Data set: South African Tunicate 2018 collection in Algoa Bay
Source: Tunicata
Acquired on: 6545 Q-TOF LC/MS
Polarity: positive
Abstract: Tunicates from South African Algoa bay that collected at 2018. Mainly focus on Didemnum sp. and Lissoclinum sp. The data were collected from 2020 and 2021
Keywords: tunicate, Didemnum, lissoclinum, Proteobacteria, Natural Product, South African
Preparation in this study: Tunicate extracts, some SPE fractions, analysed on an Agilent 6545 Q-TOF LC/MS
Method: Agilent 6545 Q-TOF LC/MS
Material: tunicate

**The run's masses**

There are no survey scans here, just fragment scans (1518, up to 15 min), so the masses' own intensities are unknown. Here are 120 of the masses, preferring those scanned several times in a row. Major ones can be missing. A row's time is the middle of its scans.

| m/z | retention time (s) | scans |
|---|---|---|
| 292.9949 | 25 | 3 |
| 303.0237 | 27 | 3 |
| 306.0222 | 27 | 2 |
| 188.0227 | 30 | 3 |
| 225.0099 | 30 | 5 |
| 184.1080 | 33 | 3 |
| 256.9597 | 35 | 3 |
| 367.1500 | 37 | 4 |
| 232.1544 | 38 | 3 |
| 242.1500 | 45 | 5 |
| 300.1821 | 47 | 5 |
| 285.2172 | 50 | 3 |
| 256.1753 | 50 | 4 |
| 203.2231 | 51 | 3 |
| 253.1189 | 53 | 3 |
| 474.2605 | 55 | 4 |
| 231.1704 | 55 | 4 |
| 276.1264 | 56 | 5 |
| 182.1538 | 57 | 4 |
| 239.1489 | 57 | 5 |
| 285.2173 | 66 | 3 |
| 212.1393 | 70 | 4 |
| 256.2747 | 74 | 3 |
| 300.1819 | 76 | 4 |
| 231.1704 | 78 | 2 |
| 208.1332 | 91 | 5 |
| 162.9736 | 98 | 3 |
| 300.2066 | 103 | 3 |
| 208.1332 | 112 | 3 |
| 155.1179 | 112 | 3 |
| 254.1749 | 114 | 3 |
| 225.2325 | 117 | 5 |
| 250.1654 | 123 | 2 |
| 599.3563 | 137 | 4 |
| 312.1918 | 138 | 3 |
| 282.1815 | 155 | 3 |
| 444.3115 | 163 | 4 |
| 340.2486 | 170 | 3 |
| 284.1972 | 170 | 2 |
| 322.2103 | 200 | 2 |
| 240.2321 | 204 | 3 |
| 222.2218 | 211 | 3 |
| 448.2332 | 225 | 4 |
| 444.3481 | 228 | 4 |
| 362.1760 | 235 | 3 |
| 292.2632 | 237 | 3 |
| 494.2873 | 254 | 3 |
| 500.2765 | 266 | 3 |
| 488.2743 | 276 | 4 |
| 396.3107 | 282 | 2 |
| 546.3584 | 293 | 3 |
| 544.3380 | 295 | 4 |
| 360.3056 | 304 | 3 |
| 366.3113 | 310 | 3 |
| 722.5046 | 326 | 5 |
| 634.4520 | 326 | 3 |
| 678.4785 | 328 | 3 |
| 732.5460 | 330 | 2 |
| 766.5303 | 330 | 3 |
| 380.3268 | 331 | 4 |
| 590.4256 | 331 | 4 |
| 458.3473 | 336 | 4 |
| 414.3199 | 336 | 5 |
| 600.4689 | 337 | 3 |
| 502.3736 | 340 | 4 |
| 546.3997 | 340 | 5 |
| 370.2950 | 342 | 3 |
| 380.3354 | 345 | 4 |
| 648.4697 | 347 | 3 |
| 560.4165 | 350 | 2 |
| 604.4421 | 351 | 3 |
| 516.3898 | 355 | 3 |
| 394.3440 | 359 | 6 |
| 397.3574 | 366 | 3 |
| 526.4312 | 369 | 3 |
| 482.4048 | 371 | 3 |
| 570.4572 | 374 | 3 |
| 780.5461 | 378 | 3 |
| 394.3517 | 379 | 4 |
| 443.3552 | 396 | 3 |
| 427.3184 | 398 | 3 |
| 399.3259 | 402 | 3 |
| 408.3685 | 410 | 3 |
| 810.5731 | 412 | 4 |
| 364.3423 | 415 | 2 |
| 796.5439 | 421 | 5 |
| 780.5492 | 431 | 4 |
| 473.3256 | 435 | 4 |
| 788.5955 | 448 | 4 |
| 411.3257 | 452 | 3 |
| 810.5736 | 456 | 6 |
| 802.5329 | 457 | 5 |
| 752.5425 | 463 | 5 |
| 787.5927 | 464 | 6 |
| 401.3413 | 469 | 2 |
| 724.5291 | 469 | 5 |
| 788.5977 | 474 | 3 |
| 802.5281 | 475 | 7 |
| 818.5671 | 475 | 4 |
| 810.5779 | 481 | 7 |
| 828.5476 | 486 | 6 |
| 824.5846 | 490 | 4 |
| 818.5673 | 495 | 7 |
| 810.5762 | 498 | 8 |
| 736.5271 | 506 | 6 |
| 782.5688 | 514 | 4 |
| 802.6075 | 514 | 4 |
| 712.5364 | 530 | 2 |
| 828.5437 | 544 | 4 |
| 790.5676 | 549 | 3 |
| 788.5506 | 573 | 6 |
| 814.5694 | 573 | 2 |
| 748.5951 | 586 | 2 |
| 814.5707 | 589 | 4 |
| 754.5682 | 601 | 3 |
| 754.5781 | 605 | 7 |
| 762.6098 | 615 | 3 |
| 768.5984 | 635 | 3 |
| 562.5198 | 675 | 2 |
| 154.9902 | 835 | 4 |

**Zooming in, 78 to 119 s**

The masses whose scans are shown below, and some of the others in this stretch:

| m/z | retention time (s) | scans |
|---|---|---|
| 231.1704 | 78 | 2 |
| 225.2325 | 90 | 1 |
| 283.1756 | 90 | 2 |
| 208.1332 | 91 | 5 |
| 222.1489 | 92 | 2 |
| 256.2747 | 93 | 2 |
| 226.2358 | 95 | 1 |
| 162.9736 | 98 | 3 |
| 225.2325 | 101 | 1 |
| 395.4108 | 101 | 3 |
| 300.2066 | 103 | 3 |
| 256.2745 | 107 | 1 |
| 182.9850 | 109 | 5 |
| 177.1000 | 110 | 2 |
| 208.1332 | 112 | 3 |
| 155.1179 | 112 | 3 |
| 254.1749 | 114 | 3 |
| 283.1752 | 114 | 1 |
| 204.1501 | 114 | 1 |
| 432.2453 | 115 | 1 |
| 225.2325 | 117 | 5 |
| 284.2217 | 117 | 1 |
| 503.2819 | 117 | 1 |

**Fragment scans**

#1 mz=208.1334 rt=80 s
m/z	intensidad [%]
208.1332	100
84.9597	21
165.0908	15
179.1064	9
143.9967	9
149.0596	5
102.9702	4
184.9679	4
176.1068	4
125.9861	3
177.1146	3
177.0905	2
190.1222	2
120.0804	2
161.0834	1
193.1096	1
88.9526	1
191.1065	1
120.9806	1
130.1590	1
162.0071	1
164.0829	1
Ion formula C12H18NO2+; adduct and structure open.

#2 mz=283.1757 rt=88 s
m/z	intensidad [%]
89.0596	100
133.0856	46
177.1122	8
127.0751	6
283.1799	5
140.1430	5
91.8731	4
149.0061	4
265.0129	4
Likely Hexaethylene glycol, OCCOCCOCCOCCOCCOCCO (C12H26O7, [M+H]+). (p = 0.82). Class: Organooxygen compounds.
Peak assignments: 89.0596 = C4H9O2+; 127.0751 = C7H11O2+; 133.0856 = C6H13O3+; 177.1122 = C8H17O4+
Candidates for C12H26O7 [M+H]+, with the chance of each: Hexaethylene glycol, OCCOCCOCCOCCOCCOCCO (0.82); not listed (0.18)

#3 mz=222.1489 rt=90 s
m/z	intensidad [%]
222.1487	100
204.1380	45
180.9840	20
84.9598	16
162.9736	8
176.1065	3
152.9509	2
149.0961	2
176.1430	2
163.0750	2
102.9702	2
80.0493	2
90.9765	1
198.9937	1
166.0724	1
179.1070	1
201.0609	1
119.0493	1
Ion formula C13H20NO2+; adduct and structure open. (p = 0.97).
Peak assignments: 149.0961 = C10H13O+; 163.0750 = C10H11O2+; 176.1065 = C11H14NO+; 176.1430 = C12H18N+; 204.1380 = C13H18NO+; 222.1487 = C13H20NO2+ precursor

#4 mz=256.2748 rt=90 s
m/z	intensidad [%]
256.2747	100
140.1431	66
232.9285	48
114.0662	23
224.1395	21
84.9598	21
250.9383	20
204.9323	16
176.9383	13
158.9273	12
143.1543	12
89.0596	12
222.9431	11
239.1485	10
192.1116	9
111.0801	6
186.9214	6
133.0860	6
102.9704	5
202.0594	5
Small ions: 143.1543 C8H19N2+, 140.1431 C9H18N+. Formula: undetermined. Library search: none.

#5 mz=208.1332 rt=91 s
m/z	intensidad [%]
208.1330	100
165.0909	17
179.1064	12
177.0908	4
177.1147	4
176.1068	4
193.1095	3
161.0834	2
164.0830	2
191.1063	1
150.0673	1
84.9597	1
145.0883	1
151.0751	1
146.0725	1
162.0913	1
Ion formula C12H18NO2+; adduct and structure open. (p = 1.00). Class: Tetrahydroisoquinolines.
Peak assignments: 161.0834 = C10H11NO+•; 164.0830 = C10H12O2+•; 165.0909 = C10H13O2+; 176.1068 = C11H14NO+; 177.0908 = C11H13O2+; 179.1064 = C11H15O2+; 191.1063 = C12H15O2+; 193.1095 = C11H15NO2+•; 208.1330 = C12H18NO2+ precursor

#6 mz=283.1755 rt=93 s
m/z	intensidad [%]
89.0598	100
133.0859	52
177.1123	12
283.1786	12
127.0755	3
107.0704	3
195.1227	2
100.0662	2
[M+H]+, C12H26O7, OCCOCCOCCOCCOCCOCCO, Hexaethylene glycol [level 2]. Compound class: Organic oxygen compounds > Organooxygen compounds.
Peak assignments: 89.0598 = C4H9O2+; 133.0859 = C6H13O3+; 177.1123 = C8H17O4+; 195.1227 = C8H19O5+

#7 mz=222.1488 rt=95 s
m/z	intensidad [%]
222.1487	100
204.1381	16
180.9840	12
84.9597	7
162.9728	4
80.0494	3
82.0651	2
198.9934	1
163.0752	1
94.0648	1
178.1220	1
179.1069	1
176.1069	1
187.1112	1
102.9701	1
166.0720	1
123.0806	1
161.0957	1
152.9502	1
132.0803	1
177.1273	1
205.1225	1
Ion formula C13H20NO2+; adduct and structure open.

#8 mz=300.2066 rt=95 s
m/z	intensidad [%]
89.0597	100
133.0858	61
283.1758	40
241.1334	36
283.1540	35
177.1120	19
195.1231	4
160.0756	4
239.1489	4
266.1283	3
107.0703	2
Losses from the precursor: C3H9N to 241.1334. Small ions: 89.0597 C4H9O2+. Formula: undetermined. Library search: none.

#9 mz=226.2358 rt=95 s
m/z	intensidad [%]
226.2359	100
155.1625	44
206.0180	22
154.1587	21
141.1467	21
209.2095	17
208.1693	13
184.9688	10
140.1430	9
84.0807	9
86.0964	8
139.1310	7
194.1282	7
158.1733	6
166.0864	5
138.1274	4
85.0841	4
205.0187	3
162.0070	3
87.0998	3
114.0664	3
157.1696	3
Losses from the precursor: NH3 to 209.2095, C5H8 to 158.1733. Formula: undetermined. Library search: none.

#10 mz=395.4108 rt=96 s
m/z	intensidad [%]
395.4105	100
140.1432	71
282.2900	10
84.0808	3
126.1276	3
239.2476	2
Likely HALS: 61260-55-7, CC1(C)CC(NCCCCCCNC2CC(C)(C)NC(C)(C)C2)CC(C)(C)N1 (C24H50N4, [M+H]+). (p = 0.74).
Peak assignments: 84.0808 = C5H10N+ tetrahydropyridinium (piperidine type); 140.1432 = C9H18N+; 282.2900 = C17H36N3+; 395.4105 = C24H51N4+ precursor
Candidates for C24H50N4 [M+H]+, with the chance of each: HALS: 61260-55-7, CC1(C)CC(NCCCCCCNC2CC(C)(C)NC(C)(C)C2)CC(C)(C)N1 (0.74); CC1NC(C)(C)CC(NCCCCCCNC2CC(C)(C)NC(C)C2C)C1C (0.05); not listed (0.21)

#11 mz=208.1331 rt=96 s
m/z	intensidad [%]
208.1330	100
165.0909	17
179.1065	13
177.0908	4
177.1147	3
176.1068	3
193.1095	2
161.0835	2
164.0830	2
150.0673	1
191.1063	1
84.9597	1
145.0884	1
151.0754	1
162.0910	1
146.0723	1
Ion formula C12H18NO2+; adduct and structure open. (p = 1.00). Class: Tetrahydroisoquinolines.
Peak assignments: 161.0835 = C10H11NO+•; 165.0909 = C10H13O2+; 176.1068 = C11H14NO+; 177.0908 = C11H13O2+; 179.1065 = C11H15O2+; 191.1063 = C12H15O2+; 193.1095 = C11H15NO2+•; 208.1330 = C12H18NO2+ precursor

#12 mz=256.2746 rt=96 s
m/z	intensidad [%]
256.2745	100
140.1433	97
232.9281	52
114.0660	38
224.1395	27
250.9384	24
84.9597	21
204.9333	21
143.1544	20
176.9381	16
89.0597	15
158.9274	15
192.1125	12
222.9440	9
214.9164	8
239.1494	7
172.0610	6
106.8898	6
Small ions: 143.1544 C8H19N2+, 140.1433 C9H18N+. Formula: undetermined. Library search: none.

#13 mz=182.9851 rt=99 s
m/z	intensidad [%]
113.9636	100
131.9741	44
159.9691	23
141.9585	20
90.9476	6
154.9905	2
Reads as inorganic or metal-containing ion. (p = 0.80)

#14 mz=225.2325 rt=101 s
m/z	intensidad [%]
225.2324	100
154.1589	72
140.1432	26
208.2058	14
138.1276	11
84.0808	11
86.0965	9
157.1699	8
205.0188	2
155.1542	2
Ion C14H29N2+, likely [M+H]+ of C14H28N2; structure open. (p = 0.96).
Peak assignments: 84.0808 = C5H10N+; 86.0965 = C5H12N+; 138.1276 = C9H16N+; 140.1432 = C9H18N+; 154.1589 = C10H20N+; 157.1699 = C9H21N2+; 208.2058 = C14H26N+; 225.2324 = C14H29N2+ precursor

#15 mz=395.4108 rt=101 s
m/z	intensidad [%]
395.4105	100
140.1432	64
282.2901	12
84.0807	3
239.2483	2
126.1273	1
Likely HALS: 61260-55-7, CC1(C)CC(NCCCCCCNC2CC(C)(C)NC(C)(C)C2)CC(C)(C)N1 (C24H50N4, [M+H]+). (p = 0.74).
Peak assignments: 84.0807 = C5H10N+ tetrahydropyridinium (piperidine type); 140.1432 = C9H18N+; 282.2901 = C17H36N3+; 395.4105 = C24H51N4+ precursor
Candidates for C24H50N4 [M+H]+, with the chance of each: HALS: 61260-55-7, CC1(C)CC(NCCCCCCNC2CC(C)(C)NC(C)(C)C2)CC(C)(C)N1 (0.74); CC1NC(C)(C)CC(NCCCCCCNC2CC(C)(C)NC(C)C2C)C1C (0.05); not listed (0.21)

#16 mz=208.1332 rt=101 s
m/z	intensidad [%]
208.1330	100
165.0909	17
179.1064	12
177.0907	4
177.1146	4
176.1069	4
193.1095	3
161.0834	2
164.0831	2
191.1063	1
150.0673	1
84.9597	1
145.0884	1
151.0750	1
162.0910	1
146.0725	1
Ion formula C12H18NO2+; adduct and structure open. (p = 1.00). Class: Tetrahydroisoquinolines.
Peak assignments: 161.0834 = C10H11NO+•; 165.0909 = C10H13O2+; 176.1069 = C11H14NO+; 177.0907 = C11H13O2+; 179.1064 = C11H15O2+; 191.1063 = C12H15O2+; 193.1095 = C11H15NO2+•; 208.1330 = C12H18NO2+ precursor

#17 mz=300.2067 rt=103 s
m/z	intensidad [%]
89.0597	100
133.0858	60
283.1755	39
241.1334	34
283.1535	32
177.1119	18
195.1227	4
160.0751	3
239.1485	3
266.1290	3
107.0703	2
Losses from the precursor: C3H9N to 241.1334. Small ions: 89.0597 C4H9O2+. Formula: undetermined. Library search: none.

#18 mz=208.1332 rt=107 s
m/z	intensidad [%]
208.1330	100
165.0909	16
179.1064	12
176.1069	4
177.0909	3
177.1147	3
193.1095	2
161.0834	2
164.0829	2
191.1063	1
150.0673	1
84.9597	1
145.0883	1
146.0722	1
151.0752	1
Ion formula C12H18NO2+; adduct and structure open. (p = 1.00). Class: Tetrahydroisoquinolines.
Peak assignments: 161.0834 = C10H11NO+•; 165.0909 = C10H13O2+; 176.1069 = C11H14NO+; 177.0909 = C11H13O2+; 179.1064 = C11H15O2+; 191.1063 = C12H15O2+; 193.1095 = C11H15NO2+•; 208.1330 = C12H18NO2+ precursor

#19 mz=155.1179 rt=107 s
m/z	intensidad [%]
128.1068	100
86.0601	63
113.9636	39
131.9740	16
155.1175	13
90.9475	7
Ion C8H15N2O+, likely [M+H]+ of C8H14N2O; structure open. (p = 0.90).
Peak assignments: 86.0601 = C4H8NO+; 128.1068 = C7H14NO+; 155.1175 = C8H15N2O+ precursor
Candidates for C8H14N2O [M+H]+, with the chance of each: 4-propan-2-ylmorpholine-3-carbonitrile, CC(C)N1CCOCC1C#N (0.14); 2-methyl-2-morpholin-4-ylpropanenitrile, CC(C)(C#N)N1CCOCC1 (0.03); not listed (0.83)

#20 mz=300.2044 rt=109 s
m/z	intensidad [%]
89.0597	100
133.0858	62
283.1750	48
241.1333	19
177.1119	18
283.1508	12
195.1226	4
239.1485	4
Small ions: 89.0597 C4H9O2+. Formula: undetermined. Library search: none.

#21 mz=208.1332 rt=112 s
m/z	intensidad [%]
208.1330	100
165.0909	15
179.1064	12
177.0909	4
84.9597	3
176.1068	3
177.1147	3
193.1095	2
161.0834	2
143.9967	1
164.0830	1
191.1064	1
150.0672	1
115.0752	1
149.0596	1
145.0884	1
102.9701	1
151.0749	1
Ion formula C12H18NO2+; adduct and structure open. (p = 1.00). Class: Tetrahydroisoquinolines.
Peak assignments: 115.0752 = C6H11O2+; 149.0596 = C9H9O2+; 161.0834 = C10H11NO+•; 165.0909 = C10H13O2+; 176.1068 = C11H14NO+; 177.0909 = C11H13O2+; 179.1064 = C11H15O2+; 191.1064 = C12H15O2+; 193.1095 = C11H15NO2+•; 208.1330 = C12H18NO2+ precursor

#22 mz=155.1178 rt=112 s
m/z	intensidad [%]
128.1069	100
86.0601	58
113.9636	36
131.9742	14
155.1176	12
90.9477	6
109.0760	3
Ion C8H15N2O+, likely [M+H]+ of C8H14N2O; structure open. (p = 0.90).
Peak assignments: 86.0601 = C4H8NO+; 128.1069 = C7H14NO+; 155.1176 = C8H15N2O+ precursor
Candidates for C8H14N2O [M+H]+, with the chance of each: 4-propan-2-ylmorpholine-3-carbonitrile, CC(C)N1CCOCC1C#N (0.14); 2-methyl-2-morpholin-4-ylpropanenitrile, CC(C)(C#N)N1CCOCC1 (0.03); not listed (0.83)

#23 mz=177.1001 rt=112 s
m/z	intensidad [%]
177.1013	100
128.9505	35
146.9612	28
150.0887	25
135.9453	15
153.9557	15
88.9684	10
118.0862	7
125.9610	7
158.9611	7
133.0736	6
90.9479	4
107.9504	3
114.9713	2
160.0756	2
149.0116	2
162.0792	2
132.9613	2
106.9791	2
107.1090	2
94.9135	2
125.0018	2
Appears at about the same time as scan 19, and the two masses fit one molecule, C8H14N2O, as [M+H]+ there and [M+Na]+ here. From this scan alone: Losses from the precursor: HCN to 150.0887. Small ions: 118.0862 C5H12NO2+. Formula: undetermined. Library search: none.

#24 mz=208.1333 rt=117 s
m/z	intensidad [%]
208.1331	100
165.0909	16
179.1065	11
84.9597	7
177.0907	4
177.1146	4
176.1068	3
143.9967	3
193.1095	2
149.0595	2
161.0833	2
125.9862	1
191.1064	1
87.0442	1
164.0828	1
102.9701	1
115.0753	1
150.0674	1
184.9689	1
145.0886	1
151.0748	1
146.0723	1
Ion formula C12H18NO2+; adduct and structure open. (p = 1.00). Class: Tetrahydroisoquinolines.
Peak assignments: 87.0442 = C4H7O2+; 115.0753 = C6H11O2+; 149.0595 = C9H9O2+; 161.0833 = C10H11NO+•; 165.0909 = C10H13O2+; 176.1068 = C11H14NO+; 177.0907 = C11H13O2+; 179.1065 = C11H15O2+; 191.1064 = C12H15O2+; 193.1095 = C11H15NO2+•; 208.1331 = C12H18NO2+ precursor

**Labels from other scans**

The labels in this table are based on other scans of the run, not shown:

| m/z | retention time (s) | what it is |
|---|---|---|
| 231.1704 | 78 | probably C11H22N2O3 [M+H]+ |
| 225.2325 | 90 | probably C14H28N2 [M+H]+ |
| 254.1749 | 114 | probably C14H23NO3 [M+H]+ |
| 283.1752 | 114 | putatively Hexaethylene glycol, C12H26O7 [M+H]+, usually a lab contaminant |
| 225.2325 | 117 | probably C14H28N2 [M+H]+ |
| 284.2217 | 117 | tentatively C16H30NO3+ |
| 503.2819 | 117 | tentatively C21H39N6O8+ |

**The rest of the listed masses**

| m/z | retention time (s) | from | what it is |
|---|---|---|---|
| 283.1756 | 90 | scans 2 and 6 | likely Hexaethylene glycol, C12H26O7 [M+H]+, usually a lab contaminant |
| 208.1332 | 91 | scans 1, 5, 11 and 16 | probably C12H18NO2+ |
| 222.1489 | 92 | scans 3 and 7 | C13H20NO2+ |
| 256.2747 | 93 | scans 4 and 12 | unlabelled |
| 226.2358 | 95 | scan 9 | unlabelled |
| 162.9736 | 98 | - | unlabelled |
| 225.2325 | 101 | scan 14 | probably C14H28N2 [M+H]+ |
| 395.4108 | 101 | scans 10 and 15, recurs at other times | likely HALS: 61260-55-7, C24H50N4 [M+H]+, usually a lab contaminant (perhaps background, or a peak's tail) |
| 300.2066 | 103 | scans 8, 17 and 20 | unlabelled |
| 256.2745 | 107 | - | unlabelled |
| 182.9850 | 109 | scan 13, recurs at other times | probably an inorganic or metal-containing ion (perhaps background, or a peak's tail) |
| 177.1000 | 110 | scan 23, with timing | probably [M+Na]+ of the molecule that gives 155.1179 (C8H14N2O) |
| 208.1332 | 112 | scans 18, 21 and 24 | C12H18NO2+ |
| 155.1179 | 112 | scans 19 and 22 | probably C8H14N2O [M+H]+ |
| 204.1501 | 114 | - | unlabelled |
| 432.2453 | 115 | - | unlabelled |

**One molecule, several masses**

- At 112 s, 2 masses probably come from one molecule, C8H14N2O: 155.1179 [M+H]+ and 177.1000 [M+Na]+.